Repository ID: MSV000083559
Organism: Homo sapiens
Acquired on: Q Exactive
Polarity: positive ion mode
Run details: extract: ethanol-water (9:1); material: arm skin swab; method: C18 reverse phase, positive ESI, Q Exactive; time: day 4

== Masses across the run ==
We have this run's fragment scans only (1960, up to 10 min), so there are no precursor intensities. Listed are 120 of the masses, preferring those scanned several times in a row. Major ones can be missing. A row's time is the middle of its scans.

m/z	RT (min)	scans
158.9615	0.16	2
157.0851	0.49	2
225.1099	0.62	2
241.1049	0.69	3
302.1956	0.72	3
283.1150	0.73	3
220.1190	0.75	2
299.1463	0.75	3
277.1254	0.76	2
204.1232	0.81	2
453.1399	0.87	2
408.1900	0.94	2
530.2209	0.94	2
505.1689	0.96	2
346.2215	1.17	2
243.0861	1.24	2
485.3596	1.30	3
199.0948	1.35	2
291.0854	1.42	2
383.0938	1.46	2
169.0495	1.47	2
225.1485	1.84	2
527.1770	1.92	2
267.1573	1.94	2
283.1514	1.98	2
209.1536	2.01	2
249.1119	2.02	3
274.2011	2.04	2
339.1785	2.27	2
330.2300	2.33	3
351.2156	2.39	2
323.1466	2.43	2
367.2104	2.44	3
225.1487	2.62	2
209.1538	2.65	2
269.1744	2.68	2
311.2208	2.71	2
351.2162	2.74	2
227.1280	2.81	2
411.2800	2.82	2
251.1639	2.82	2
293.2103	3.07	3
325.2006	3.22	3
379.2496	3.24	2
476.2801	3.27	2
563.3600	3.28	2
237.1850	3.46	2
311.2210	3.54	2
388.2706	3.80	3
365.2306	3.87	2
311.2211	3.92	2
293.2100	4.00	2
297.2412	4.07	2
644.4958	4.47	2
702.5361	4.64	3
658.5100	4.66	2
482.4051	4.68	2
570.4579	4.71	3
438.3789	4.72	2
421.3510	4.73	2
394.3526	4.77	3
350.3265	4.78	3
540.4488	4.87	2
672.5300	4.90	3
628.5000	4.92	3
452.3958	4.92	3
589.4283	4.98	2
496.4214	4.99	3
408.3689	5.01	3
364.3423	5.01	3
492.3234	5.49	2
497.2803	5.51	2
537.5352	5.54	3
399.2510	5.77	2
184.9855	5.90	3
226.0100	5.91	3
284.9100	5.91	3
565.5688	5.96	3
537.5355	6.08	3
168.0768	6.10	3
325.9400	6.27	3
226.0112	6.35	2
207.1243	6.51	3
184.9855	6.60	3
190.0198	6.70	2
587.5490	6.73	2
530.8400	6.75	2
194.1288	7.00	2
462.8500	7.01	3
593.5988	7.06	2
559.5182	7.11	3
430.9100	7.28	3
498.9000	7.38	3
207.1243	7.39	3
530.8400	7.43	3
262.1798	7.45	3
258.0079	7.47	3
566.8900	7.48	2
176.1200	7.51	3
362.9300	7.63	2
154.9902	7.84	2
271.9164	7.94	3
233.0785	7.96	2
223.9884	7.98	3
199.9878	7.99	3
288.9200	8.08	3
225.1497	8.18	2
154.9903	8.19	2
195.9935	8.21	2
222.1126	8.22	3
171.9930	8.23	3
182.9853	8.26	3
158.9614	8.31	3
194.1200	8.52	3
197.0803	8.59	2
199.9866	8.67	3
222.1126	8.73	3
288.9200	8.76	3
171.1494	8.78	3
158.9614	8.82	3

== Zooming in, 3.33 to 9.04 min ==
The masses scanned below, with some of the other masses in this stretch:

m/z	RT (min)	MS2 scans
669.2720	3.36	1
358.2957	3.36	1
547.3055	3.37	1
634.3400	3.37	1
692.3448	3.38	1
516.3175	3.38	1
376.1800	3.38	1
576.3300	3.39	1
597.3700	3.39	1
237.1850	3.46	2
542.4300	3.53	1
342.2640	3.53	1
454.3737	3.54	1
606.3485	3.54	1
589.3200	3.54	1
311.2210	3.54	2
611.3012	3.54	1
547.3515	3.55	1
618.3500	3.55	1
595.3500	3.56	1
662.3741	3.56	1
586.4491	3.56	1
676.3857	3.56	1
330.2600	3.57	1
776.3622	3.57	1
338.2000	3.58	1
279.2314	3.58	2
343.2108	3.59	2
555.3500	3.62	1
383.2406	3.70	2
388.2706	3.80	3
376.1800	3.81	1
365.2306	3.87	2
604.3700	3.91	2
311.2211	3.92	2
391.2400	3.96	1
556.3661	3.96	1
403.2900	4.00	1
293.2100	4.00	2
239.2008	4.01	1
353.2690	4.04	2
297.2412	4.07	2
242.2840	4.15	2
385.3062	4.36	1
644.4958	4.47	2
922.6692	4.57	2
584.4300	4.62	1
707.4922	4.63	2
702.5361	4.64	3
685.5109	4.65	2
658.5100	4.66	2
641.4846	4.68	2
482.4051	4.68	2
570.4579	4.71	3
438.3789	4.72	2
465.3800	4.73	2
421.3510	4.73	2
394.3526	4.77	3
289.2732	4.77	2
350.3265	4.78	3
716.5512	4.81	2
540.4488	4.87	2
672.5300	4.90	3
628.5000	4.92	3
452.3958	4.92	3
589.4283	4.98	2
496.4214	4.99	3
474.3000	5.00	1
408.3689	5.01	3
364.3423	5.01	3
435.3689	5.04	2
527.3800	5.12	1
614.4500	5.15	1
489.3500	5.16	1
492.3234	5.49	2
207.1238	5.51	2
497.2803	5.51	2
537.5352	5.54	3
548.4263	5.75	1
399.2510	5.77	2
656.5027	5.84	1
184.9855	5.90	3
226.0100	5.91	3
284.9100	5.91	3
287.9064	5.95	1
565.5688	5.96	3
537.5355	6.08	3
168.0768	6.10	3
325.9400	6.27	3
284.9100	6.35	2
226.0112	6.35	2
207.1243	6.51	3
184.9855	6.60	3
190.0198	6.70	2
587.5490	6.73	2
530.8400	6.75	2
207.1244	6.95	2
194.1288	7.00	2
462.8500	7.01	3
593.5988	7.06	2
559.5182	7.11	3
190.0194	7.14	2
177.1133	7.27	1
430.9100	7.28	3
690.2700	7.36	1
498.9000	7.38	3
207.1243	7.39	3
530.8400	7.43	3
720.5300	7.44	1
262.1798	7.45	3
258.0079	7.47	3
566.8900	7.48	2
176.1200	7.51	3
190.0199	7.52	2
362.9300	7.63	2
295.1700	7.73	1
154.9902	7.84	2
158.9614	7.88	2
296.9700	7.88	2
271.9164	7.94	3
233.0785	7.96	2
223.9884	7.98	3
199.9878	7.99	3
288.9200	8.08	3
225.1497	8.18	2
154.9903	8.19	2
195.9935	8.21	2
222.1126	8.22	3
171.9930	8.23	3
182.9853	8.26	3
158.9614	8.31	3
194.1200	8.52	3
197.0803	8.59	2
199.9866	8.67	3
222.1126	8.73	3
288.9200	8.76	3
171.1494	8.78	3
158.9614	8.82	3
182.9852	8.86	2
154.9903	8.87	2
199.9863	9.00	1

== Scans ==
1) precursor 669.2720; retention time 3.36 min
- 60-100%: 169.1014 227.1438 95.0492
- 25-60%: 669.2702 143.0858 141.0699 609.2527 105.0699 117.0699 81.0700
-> C30H46NaO15+; most likely C30H46O15 as [M+Na]+. No structure assigned. This ion alone may not settle the call.
Annotated peaks: 81.0700 C6H9+; 95.0492 C6H7O+; 105.0699 C8H9+; 117.0699 C9H9+; 141.0699 C11H9+; 143.0858 C11H11+; 169.1014 C13H13+; 227.1438 C16H19O+; 609.2527 C28H42NaO13+ loss of C2H4O2; 669.2702 precursor

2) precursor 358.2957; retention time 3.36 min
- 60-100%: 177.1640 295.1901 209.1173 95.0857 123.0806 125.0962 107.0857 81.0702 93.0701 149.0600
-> C20H40NO4+; most likely C20H36O4 as [M+NH4]+. No structure assigned. This scan alone may not settle the call.
Annotated peaks: 81.0702 C6H9+; 93.0701 C7H9+; 95.0857 C7H11+; 107.0857 C8H11+; 123.0806 C8H11O+; 125.0962 C8H13O+; 149.0600 C9H9O2+; 177.1640 C13H21+

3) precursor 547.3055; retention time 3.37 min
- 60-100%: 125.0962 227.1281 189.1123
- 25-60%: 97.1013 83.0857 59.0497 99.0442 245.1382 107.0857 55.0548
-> Ranked ion formulas (unconfirmed): C34H43O6+, score 0.52. If C34H43O6+: assigned product ions: 245.1382 C12H21O5+, 227.1281 C12H19O4+, 189.1123 C9H17O4+, 125.0962 C8H13O+, 107.0857 C8H11+, 99.0442 C5H7O2+, 97.1013 C7H13+, 83.0857 C6H11+, 59.0497 C3H7O+, 55.0548 C4H7+.

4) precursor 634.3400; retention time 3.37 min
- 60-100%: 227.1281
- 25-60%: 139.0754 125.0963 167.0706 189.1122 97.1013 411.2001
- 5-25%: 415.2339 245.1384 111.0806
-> Tentative composition C30H52NO13+.
Annotated peaks: 97.1013 C7H13+; 111.0806 C7H11O+; 125.0963 C8H13O+; 139.0754 C8H11O2+; 167.0706 C9H11O3+; 189.1122 C9H17O4+; 227.1281 C12H19O4+; 245.1384 C12H21O5+; 411.2001 C21H31O8+; 415.2339 C21H35O8+

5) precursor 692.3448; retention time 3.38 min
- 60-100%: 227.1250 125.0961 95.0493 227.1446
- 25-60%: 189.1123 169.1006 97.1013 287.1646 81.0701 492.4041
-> Small ions: 169.1006 C13H13+, 97.1013 C7H13+, 95.0493 C6H7O+, 81.0701 C6H9+.

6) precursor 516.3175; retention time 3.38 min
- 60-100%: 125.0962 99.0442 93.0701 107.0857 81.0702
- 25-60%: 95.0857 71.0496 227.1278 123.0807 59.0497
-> Tentative composition C26H46NO9+.
Chance of each structure for C26H42O9 [M+NH4]+: Pseudomonic acid D, CC(=CC(=O)OCCCCC=CCCC(=O)O)CC1OCC(CC2OC2C(C)C(C)O)C(O)C1O, p=0.43; something else, p=0.57
Annotated peaks: 59.0497 C3H7O+; 71.0496 C4H7O+; 81.0702 C6H9+; 93.0701 C7H9+; 95.0857 C7H11+; 99.0442 C5H7O2+; 107.0857 C8H11+; 123.0807 C8H11O+; 125.0962 C8H13O+; 227.1278 C12H19O4+

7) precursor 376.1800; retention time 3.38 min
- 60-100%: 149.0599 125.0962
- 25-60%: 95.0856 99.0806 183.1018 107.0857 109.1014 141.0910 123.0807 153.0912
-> Small ions: 123.0807 C8H11O+, 109.1014 C8H13+, 107.0857 C8H11+, 95.0856 C7H11+. Ranked ion formulas (unconfirmed): C17H30NO6S+, score 0.34.

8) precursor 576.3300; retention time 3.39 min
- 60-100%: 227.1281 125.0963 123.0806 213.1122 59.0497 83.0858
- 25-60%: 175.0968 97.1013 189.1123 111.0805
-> Small ions: 125.0963 C8H13O+, 97.1013 C7H13+, 83.0858 C6H11+, 59.0497 C3H7O+. Ranked ion formulas (unconfirmed): C28H51NO9P+, score 0.38; C35H46NO6+, score 0.10.

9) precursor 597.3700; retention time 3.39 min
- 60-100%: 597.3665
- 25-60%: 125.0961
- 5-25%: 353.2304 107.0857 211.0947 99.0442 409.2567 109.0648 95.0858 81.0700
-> Small ions: 107.0857 C8H11+, 99.0442 C5H7O2+, 95.0858 C7H11+, 81.0700 C6H9+.

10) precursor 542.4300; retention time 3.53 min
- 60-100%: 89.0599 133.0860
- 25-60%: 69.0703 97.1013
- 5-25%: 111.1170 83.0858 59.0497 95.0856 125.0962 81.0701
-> C27H60NO9+; most likely C27H56O9 as [M+NH4]+. No structure assigned.
Chance of each structure for C27H56O9 [M+NH4]+: CCCCCCCCCCCC(O)COCCOCCOCCOCCOCCOCCOCCO (in silico), p=0.09; CCCCCCCCCCCCOCOCCOCCOCCOCCOCCOCCOCCO, p=0.05; something else, p=0.86
Annotated peaks: 59.0497 C3H7O+; 69.0703 C5H9+; 81.0701 C6H9+; 83.0858 C6H11+; 89.0599 C4H9O2+; 95.0856 C7H11+; 97.1013 C7H13+; 111.1170 C8H15+; 125.0962 C8H13O+; 133.0860 C6H13O3+

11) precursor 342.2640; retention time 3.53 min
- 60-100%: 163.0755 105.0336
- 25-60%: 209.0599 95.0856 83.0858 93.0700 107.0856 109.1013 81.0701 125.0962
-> Tentative composition C19H36NO4+.
Annotated peaks: 81.0701 C6H9+; 83.0858 C6H11+; 93.0700 C7H9+; 95.0856 C7H11+; 105.0336 C7H5O+; 107.0856 C8H11+; 109.1013 C8H13+; 125.0962 C8H13O+; 163.0755 C10H11O2+

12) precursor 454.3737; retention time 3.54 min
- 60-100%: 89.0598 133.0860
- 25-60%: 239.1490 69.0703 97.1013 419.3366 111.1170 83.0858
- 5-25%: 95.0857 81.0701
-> C23H52NO7+; most likely C23H48O7 as [M+NH4]+. No structure assigned. This scan alone may not settle the call.
Annotated peaks: 69.0703 C5H9+; 81.0701 C6H9+; 83.0858 C6H11+; 89.0598 C4H9O2+; 95.0857 C7H11+; 97.1013 C7H13+; 111.1170 C8H15+; 133.0860 C6H13O3+; 239.1490 C10H23O6+; 419.3366 C23H47O6+ loss of H2O + NH3

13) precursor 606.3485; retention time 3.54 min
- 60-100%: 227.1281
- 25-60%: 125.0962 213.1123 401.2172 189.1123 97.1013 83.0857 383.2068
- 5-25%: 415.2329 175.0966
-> Tentative composition C29H52NO12+.
Annotated peaks: 83.0857 C6H11+; 97.1013 C7H13+; 125.0962 C8H13O+; 175.0966 C8H15O4+; 189.1123 C9H17O4+; 213.1123 C11H17O4+; 227.1281 C12H19O4+; 383.2068 C20H31O7+; 401.2172 C20H33O8+; 415.2329 C21H35O8+

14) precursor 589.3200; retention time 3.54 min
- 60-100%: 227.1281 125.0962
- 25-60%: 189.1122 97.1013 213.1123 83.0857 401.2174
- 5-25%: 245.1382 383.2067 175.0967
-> Tentative composition C29H49O12+.
Annotated peaks: 83.0857 C6H11+; 97.1013 C7H13+; 125.0962 C8H13O+; 175.0967 C8H15O4+; 189.1122 C9H17O4+; 213.1123 C11H17O4+; 227.1281 C12H19O4+; 245.1382 C12H21O5+; 383.2067 C20H31O7+; 401.2174 C20H33O8+

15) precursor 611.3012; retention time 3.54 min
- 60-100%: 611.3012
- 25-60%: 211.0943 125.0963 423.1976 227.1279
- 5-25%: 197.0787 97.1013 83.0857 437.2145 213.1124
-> Tentative composition C29H48NaO12+.
Annotated peaks: 83.0857 C6H11+; 97.1013 C7H13+; 125.0963 C8H13O+; 197.0787 C8H14NaO4+; 211.0943 C9H16NaO4+; 213.1124 C11H17O4+; 227.1279 C12H19O4+; 423.1976 C20H32NaO8+; 437.2145 C21H34NaO8+; 611.3012 precursor

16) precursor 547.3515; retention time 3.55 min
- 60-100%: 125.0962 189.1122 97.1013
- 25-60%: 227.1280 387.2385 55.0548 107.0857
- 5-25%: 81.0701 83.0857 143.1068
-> Small ions: 107.0857 C8H11+, 97.1013 C7H13+, 83.0857 C6H11+, 81.0701 C6H9+, 55.0548 C4H7+. Ranked ion formulas (unconfirmed): C34H47N2O4+, score 0.09.

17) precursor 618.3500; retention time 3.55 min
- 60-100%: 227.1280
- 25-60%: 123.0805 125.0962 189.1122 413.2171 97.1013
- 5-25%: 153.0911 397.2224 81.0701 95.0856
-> Tentative composition C30H52NO12+. This ion alone may not settle the call.
Annotated peaks: 81.0701 C6H9+; 95.0856 C7H11+; 97.1013 C7H13+; 123.0805 C8H11O+; 125.0962 C8H13O+; 153.0911 C9H13O2+; 189.1122 C9H17O4+; 227.1280 C12H19O4+; 397.2224 C21H33O7+; 413.2171 C21H33O8+

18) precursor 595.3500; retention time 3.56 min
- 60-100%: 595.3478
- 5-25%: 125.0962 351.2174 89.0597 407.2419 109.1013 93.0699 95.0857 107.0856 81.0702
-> Tentative composition C32H51O10+. This scan alone may not settle the call.
Annotated peaks: 81.0702 C6H9+; 89.0597 C4H9O2+; 93.0699 C7H9+; 95.0857 C7H11+; 107.0856 C8H11+; 109.1013 C8H13+; 125.0962 C8H13O+; 351.2174 C20H31O5+; 407.2419 C23H35O6+; 595.3478 precursor

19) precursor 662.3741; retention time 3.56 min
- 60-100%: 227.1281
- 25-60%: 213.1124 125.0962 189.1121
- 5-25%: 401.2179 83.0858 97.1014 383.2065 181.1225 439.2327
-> Tentative composition C32H56NO13+.
Annotated peaks: 83.0858 C6H11+; 97.1014 C7H13+; 125.0962 C8H13O+; 181.1225 C11H17O2+; 189.1121 C9H17O4+; 213.1124 C11H17O4+; 227.1281 C12H19O4+; 383.2065 C20H31O7+; 401.2179 C20H33O8+; 439.2327 C23H35O8+

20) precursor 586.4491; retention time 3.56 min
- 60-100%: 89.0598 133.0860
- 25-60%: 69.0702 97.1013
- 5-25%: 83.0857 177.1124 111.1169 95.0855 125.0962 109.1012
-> C29H64NO10+; most likely C29H60O10 as [M+NH4]+. No structure assigned.
Chance of each structure for C29H60O10 [M+NH4]+: CCCCCCCCCCCC(O)COCCOCCOCCOCCOCCOCCOCCOCCO (in silico), p=0.11; CCCCCCCCCCCOCCOCCOCCOCCOCCOCCOCCOCCOCCO, p=0.05; something else, p=0.84
Annotated peaks: 69.0702 C5H9+; 83.0857 C6H11+; 89.0598 C4H9O2+; 95.0855 C7H11+; 97.1013 C7H13+; 109.1012 C8H13+; 111.1169 C8H15+; 125.0962 C8H13O+; 133.0860 C6H13O3+; 177.1124 C8H17O4+

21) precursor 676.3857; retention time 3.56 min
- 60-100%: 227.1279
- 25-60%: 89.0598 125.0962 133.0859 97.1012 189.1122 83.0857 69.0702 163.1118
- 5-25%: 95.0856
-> Small ions: 97.1012 C7H13+, 95.0856 C7H11+, 89.0598 C4H9O2+, 83.0857 C6H11+, 69.0702 C5H9+. Often a marker: 89.0598 (polyethylene glycol unit); isomers are possible. Ranked ion formulas (unconfirmed): C40H54NO8+, score 0.25.

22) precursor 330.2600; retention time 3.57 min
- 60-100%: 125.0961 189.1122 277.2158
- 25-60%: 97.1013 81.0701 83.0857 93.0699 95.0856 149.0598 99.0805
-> Small ions: 97.1013 C7H13+, 95.0856 C7H11+, 93.0699 C7H9+, 83.0857 C6H11+, 81.0701 C6H9+.

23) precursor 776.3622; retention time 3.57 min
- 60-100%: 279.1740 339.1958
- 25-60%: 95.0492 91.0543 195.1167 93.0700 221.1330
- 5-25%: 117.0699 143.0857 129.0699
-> Small ions: 143.0857 C11H11+, 129.0699 C10H9+, 117.0699 C9H9+, 93.0700 C7H9+, 91.0543 C7H7+. Often a marker: 91.0543 (benzyl or tropylium); isomers are possible.

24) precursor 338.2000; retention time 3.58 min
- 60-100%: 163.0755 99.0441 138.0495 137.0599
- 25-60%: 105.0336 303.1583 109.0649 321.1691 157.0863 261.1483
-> Ranked ion formulas (unconfirmed): C15H32NO5S+, score 0.41.

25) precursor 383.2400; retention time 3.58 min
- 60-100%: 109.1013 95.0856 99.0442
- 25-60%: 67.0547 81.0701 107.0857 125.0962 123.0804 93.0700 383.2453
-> Tentative composition C19H36NaO6+. This ion alone may not settle the call.
Annotated peaks: 67.0547 C5H7+; 81.0701 C6H9+; 93.0700 C7H9+; 95.0856 C7H11+; 99.0442 C5H7O2+; 107.0857 C8H11+; 109.1013 C8H13+; 123.0804 C8H11O+; 125.0962 C8H13O+

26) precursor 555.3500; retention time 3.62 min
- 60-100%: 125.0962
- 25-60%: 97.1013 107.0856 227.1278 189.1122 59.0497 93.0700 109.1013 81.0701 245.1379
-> Tentative composition C30H51O9+.
Annotated peaks: 59.0497 C3H7O+; 81.0701 C6H9+; 93.0700 C7H9+; 97.1013 C7H13+; 107.0856 C8H11+; 109.1013 C8H13+; 125.0962 C8H13O+; 189.1122 C9H17O4+; 227.1278 C12H19O4+; 245.1379 C12H21O5+

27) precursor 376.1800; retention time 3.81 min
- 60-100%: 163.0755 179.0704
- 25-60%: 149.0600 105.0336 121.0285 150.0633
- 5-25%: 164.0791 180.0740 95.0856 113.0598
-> Small ions: 95.0856 C7H11+.

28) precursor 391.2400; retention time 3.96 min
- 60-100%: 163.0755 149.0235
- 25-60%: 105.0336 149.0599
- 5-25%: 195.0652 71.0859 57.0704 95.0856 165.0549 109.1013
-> Small ions: 109.1013 C8H13+, 95.0856 C7H11+, 71.0859 C5H11+, 57.0704 C4H9+.

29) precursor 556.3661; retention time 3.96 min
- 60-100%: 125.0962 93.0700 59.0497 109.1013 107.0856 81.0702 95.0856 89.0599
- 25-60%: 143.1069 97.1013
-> Small ions: 143.1069 C8H15O2+, 109.1013 C8H13+, 107.0856 C8H11+, 97.1013 C7H13+, 95.0856 C7H11+, 93.0700 C7H9+, 89.0599 C4H9O2+, 81.0702 C6H9+, 59.0497 C3H7O+. Often a marker: 89.0599 (polyethylene glycol unit); isomers are possible. Ranked ion formulas (unconfirmed): C30H54NO6S+, score 0.21.

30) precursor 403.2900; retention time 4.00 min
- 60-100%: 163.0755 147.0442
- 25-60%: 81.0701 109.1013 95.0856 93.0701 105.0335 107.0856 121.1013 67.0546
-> Small ions: 121.1013 C9H13+, 109.1013 C8H13+, 107.0856 C8H11+, 95.0856 C7H11+, 93.0701 C7H9+, 81.0701 C6H9+, 67.0546 C5H7+.

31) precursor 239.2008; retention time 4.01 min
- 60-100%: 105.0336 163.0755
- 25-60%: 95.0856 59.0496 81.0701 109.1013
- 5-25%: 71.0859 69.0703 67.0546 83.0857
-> C15H27O2+; most likely C15H26O2 as [M+H]+. No structure assigned.
Annotated peaks: 59.0496 C3H7O+; 67.0546 C5H7+; 69.0703 C5H9+; 71.0859 C5H11+; 81.0701 C6H9+; 83.0857 C6H11+; 95.0856 C7H11+; 109.1013 C8H13+

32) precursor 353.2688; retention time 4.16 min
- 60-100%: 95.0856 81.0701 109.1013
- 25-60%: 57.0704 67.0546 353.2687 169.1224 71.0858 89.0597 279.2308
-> Composition C21H37O4+; not identified further.
Annotated peaks: 57.0704 C4H9+; 67.0546 C5H7+; 71.0858 C5H11+; 81.0701 C6H9+; 95.0856 C7H11+; 109.1013 C8H13+; 169.1224 C10H17O2+; 279.2308 C18H31O2+ loss of C3H6O2; 353.2687 precursor

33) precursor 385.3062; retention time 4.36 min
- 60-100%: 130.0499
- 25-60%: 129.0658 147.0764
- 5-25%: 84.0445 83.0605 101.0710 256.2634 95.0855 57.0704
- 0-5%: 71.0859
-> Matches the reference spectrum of Gln-C16:0. Formula C21H40N2O4, ion [M+H]+, structure CCCCCCCCCCCCCCCC(=O)NC(CCC(N)=O)C(=O)O. Chain isomers are possible.
Annotated peaks: 83.0605 C4H7N2+; 84.0445 C4H6NO+; 95.0855 C7H11+; 101.0710 C4H9N2O+; 129.0658 C5H9N2O2+; 130.0499 C5H8NO3+; 147.0764 C5H11N2O3+; 256.2634 C16H34NO+

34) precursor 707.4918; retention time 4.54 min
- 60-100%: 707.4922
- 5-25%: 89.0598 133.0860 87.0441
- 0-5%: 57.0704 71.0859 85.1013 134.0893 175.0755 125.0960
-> C35H72NaO12+; most likely C35H72O12 as [M+Na]+. No structure assigned. Likely class: Organooxygen compounds. This ion alone may not settle the call.
Annotated peaks: 57.0704 C4H9+; 71.0859 C5H11+; 85.1013 C6H13+; 87.0441 C4H7O2+; 89.0598 C4H9O2+; 125.0960 C8H13O+; 133.0860 C6H13O3+; 175.0755 C11H11O2+; 707.4922 precursor

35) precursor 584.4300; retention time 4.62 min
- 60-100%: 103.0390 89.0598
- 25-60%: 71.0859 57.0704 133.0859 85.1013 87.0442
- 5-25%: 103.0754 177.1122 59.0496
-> Small ions: 103.0390 C4H7O3+, 89.0598 C4H9O2+, 87.0442 C4H7O2+, 85.1013 C6H13+, 71.0859 C5H11+, 59.0496 C3H7O+, 57.0704 C4H9+. Often a marker: 89.0598 (polyethylene glycol unit); isomers are possible.

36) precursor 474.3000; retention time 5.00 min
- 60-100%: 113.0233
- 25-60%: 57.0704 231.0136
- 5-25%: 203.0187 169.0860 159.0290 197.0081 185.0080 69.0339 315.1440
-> Small ions: 113.0233 C5H5O3+, 69.0339 C4H5O+, 57.0704 C4H9+.

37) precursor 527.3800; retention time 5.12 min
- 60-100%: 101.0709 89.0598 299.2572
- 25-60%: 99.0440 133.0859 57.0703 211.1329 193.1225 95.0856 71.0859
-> Small ions: 101.0709 C4H9N2O+, 95.0856 C7H11+, 89.0598 C4H9O2+, 71.0859 C5H11+, 57.0703 C4H9+. Often a marker: 89.0598 (polyethylene glycol unit); isomers are possible.

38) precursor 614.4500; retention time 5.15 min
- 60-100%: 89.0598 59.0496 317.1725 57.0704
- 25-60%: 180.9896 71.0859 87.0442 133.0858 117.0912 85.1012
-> Small ions: 117.0912 C6H13O2+, 89.0598 C4H9O2+, 87.0442 C4H7O2+, 85.1012 C6H13+, 71.0859 C5H11+, 59.0496 C3H7O+, 57.0704 C4H9+. Often a marker: 89.0598 (polyethylene glycol unit); isomers are possible.

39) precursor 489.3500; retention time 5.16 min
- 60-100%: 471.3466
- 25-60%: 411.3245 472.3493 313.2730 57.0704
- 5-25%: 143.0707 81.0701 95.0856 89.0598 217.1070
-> Small ions: 143.0707 C7H11O3+, 95.0856 C7H11+, 89.0598 C4H9O2+, 81.0701 C6H9+, 57.0704 C4H9+. Often a marker: 89.0598 (polyethylene glycol unit); isomers are possible.

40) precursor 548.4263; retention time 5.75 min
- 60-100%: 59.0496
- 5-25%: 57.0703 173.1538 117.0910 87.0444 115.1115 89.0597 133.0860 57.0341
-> Tentative composition C33H58NO5+.
Annotated peaks: 57.0341 C3H5O+; 57.0703 C4H9+; 59.0496 C3H7O+; 87.0444 C4H7O2+; 115.1115 C7H15O+; 117.0910 C6H13O2+; 173.1538 C10H21O2+

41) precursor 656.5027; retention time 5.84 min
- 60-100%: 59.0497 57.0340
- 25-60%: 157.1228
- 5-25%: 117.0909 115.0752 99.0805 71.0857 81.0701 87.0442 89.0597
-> Small ions: 157.1228 C9H17O2+, 89.0597 C4H9O2+, 87.0442 C4H7O2+, 81.0701 C6H9+, 71.0857 C5H11+, 59.0497 C3H7O+, 57.0340 C3H5O+. Ranked ion formulas (unconfirmed): C44H66NO3+, score 0.18.

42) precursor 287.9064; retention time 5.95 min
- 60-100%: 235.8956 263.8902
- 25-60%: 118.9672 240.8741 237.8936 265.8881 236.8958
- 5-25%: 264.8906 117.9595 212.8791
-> Reads as inorganic or metal-containing ion.

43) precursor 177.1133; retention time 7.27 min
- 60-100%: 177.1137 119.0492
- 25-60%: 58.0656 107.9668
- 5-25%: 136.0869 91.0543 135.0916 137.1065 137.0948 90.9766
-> Composition C9H13N4+; not identified further.

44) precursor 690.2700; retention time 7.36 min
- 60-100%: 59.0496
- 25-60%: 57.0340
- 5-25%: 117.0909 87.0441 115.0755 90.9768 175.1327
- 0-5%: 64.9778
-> Small ions: 87.0441 C4H7O2+, 59.0496 C3H7O+, 57.0340 C3H5O+.

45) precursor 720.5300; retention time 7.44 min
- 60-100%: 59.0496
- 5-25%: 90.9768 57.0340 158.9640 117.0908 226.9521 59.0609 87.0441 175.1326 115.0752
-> Small ions: 87.0441 C4H7O2+, 59.0609 C2H7N2+, 59.0496 C3H7O+, 57.0340 C3H5O+.

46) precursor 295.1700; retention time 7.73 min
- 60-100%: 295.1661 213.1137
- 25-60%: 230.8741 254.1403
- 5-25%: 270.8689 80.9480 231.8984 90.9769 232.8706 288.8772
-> No annotation.

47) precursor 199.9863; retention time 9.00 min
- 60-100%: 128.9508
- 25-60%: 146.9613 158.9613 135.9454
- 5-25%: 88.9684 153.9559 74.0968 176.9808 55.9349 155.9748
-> Reads as inorganic or metal-containing ion.

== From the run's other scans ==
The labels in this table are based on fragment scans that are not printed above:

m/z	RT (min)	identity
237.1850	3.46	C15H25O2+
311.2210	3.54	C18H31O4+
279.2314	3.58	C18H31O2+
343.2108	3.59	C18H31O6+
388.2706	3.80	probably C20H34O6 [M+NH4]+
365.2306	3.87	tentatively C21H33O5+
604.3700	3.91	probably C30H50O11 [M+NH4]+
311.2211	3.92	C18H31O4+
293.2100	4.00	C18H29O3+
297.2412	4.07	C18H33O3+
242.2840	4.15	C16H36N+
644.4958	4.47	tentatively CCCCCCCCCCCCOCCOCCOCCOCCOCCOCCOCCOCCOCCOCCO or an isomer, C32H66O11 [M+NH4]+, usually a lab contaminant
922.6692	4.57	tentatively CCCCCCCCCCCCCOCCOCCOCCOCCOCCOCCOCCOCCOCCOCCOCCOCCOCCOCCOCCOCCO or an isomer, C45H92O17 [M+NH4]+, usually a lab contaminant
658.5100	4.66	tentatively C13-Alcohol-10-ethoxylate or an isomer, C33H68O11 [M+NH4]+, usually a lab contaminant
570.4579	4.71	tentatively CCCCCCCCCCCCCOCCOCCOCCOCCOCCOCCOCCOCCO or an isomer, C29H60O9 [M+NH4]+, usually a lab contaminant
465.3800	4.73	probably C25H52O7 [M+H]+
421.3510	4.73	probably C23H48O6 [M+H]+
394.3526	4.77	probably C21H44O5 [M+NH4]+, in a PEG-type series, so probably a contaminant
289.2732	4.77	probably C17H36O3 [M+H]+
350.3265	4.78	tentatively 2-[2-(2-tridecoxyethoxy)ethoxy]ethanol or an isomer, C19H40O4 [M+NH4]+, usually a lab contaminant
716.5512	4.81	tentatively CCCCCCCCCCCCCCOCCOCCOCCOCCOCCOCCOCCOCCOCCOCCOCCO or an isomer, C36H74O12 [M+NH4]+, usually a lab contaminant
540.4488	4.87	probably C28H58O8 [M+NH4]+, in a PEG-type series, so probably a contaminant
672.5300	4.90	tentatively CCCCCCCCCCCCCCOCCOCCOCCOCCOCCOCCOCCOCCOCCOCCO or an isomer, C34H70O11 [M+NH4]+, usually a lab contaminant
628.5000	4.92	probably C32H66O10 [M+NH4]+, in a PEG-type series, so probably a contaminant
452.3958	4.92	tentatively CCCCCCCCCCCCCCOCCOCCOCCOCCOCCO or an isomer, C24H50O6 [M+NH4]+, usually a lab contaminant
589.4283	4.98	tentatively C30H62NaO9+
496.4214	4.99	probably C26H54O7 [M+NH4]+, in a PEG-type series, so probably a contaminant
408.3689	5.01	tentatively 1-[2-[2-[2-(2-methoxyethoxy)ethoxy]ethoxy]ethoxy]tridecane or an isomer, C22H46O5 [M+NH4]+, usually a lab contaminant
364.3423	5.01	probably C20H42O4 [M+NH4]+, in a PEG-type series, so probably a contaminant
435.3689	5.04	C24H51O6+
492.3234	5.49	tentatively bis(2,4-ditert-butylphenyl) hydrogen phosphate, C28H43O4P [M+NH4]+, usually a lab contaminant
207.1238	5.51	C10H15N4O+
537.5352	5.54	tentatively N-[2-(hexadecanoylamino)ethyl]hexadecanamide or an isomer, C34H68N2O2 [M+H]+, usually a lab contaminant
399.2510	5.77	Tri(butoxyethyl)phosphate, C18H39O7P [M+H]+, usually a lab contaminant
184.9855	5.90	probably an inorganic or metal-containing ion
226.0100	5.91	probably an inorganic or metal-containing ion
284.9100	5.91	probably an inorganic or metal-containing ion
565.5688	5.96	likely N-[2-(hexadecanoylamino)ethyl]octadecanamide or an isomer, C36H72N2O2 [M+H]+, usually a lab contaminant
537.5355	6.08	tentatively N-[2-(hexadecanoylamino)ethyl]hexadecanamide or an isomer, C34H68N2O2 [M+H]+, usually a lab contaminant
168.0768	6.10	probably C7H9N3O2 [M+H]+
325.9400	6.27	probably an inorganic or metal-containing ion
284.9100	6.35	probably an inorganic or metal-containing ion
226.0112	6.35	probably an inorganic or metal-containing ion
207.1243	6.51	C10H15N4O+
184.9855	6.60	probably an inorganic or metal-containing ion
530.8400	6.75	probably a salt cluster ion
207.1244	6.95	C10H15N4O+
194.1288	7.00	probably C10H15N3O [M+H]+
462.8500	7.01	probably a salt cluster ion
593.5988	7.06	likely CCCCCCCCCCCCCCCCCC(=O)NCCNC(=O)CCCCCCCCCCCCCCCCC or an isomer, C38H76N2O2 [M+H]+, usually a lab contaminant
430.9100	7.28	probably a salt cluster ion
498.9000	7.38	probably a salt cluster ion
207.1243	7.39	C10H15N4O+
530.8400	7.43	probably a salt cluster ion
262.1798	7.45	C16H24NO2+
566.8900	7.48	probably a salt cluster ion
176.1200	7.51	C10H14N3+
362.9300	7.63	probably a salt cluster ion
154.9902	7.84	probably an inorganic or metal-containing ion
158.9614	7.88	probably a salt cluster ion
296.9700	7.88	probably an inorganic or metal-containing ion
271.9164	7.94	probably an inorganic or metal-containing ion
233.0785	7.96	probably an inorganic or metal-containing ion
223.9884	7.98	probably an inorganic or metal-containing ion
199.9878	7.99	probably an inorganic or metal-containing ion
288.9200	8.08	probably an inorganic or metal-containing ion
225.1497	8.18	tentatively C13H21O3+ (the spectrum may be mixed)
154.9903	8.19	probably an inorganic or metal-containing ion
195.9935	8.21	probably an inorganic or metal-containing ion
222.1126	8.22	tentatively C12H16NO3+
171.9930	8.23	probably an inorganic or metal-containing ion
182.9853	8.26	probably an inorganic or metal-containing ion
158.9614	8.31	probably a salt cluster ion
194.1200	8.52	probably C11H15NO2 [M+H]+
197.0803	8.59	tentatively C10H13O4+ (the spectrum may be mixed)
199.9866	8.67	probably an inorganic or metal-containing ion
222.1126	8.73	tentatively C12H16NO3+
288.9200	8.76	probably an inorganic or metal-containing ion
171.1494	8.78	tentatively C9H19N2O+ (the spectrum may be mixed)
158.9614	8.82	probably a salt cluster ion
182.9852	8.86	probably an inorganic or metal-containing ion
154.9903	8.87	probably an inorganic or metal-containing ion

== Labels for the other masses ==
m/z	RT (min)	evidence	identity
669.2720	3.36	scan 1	probably C30H46O15 [M+Na]+
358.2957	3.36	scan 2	probably C20H36O4 [M+NH4]+
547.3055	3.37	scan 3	unknown
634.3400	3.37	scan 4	tentatively C30H52NO13+
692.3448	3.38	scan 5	unknown
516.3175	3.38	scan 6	tentatively C26H46NO9+
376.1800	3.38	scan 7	unknown
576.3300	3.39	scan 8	unknown
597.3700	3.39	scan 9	unknown
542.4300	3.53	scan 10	probably C27H56O9 [M+NH4]+
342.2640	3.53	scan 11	tentatively C19H36NO4+
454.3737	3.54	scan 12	probably C23H48O7 [M+NH4]+
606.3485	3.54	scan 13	tentatively C29H52NO12+
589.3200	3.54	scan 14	tentatively C29H49O12+
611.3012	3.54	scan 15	tentatively C29H48NaO12+
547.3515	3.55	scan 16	unknown
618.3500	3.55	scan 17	tentatively C30H52NO12+
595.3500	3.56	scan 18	tentatively C32H51O10+
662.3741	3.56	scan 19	tentatively C32H56NO13+
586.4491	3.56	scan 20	probably C29H60O10 [M+NH4]+
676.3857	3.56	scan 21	unknown
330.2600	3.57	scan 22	unknown
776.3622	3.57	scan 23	unknown
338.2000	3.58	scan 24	unknown
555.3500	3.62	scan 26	tentatively C30H51O9+
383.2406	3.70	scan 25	tentatively C19H36NaO6+
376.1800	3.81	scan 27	unknown
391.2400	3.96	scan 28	unknown
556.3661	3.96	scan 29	unknown
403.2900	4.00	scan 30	unknown
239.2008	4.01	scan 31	probably C15H26O2 [M+H]+
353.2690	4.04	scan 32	C21H37O4+
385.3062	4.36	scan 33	putatively Gln-C16:0 or an isomer, C21H40N2O4 [M+H]+
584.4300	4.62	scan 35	unknown
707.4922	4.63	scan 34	probably C35H72O12 [M+Na]+
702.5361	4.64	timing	probably [M+NH4]+ of the molecule that gives 707.4922 (C35H72O12)
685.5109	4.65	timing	probably [M+H]+ of the molecule that gives 707.4922 (C35H72O12)
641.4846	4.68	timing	probably [M+H]+ of the molecule that gives 658.5100 (tentatively C13-Alcohol-10-ethoxylate or an isomer), usually a lab contaminant
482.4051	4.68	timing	probably [M+NH4]+ of the molecule that gives 465.3800 (C25H52O7)
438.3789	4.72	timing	probably [M+NH4]+ of the molecule that gives 421.3510 (C23H48O6)
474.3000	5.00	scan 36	unknown
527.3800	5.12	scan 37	unknown
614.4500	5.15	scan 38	unknown
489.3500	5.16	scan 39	unknown
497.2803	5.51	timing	probably [M+Na]+ of the molecule that gives 492.3234 (C28H43O4P), usually a lab contaminant
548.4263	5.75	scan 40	tentatively C33H58NO5+
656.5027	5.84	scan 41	unknown
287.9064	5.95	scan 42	probably an inorganic or metal-containing ion
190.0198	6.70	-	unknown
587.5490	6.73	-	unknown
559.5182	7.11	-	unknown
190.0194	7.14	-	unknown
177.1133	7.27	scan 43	probably C9H13N4+
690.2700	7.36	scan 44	unknown
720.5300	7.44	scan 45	unknown
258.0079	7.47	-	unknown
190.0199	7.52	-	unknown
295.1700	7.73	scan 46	unknown
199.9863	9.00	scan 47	probably an inorganic or metal-containing ion

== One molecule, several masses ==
- At 4.63 min, 3 masses probably come from one molecule, C35H72O12: 707.4922 [M+Na]+, 685.5109 [M+H]+ and 702.5361 [M+NH4]+.
- At 4.66 min, 2 masses probably come from one molecule, tentatively C13-Alcohol-10-ethoxylate or an isomer (C33H68O11), usually a lab contaminant: 658.5100 [M+NH4]+ and 641.4846 [M+H]+.
- At 4.73 min, 2 masses probably come from one molecule, C25H52O7: 465.3800 [M+H]+ and 482.4051 [M+NH4]+.
- At 4.73 min, 2 masses probably come from one molecule, C23H48O6: 421.3510 [M+H]+ and 438.3789 [M+NH4]+.
- At 5.49 min, 2 masses probably come from one molecule, tentatively bis(2,4-ditert-butylphenyl) hydrogen phosphate (C28H43O4P), usually a lab contaminant: 492.3234 [M+NH4]+ and 497.2803 [M+Na]+.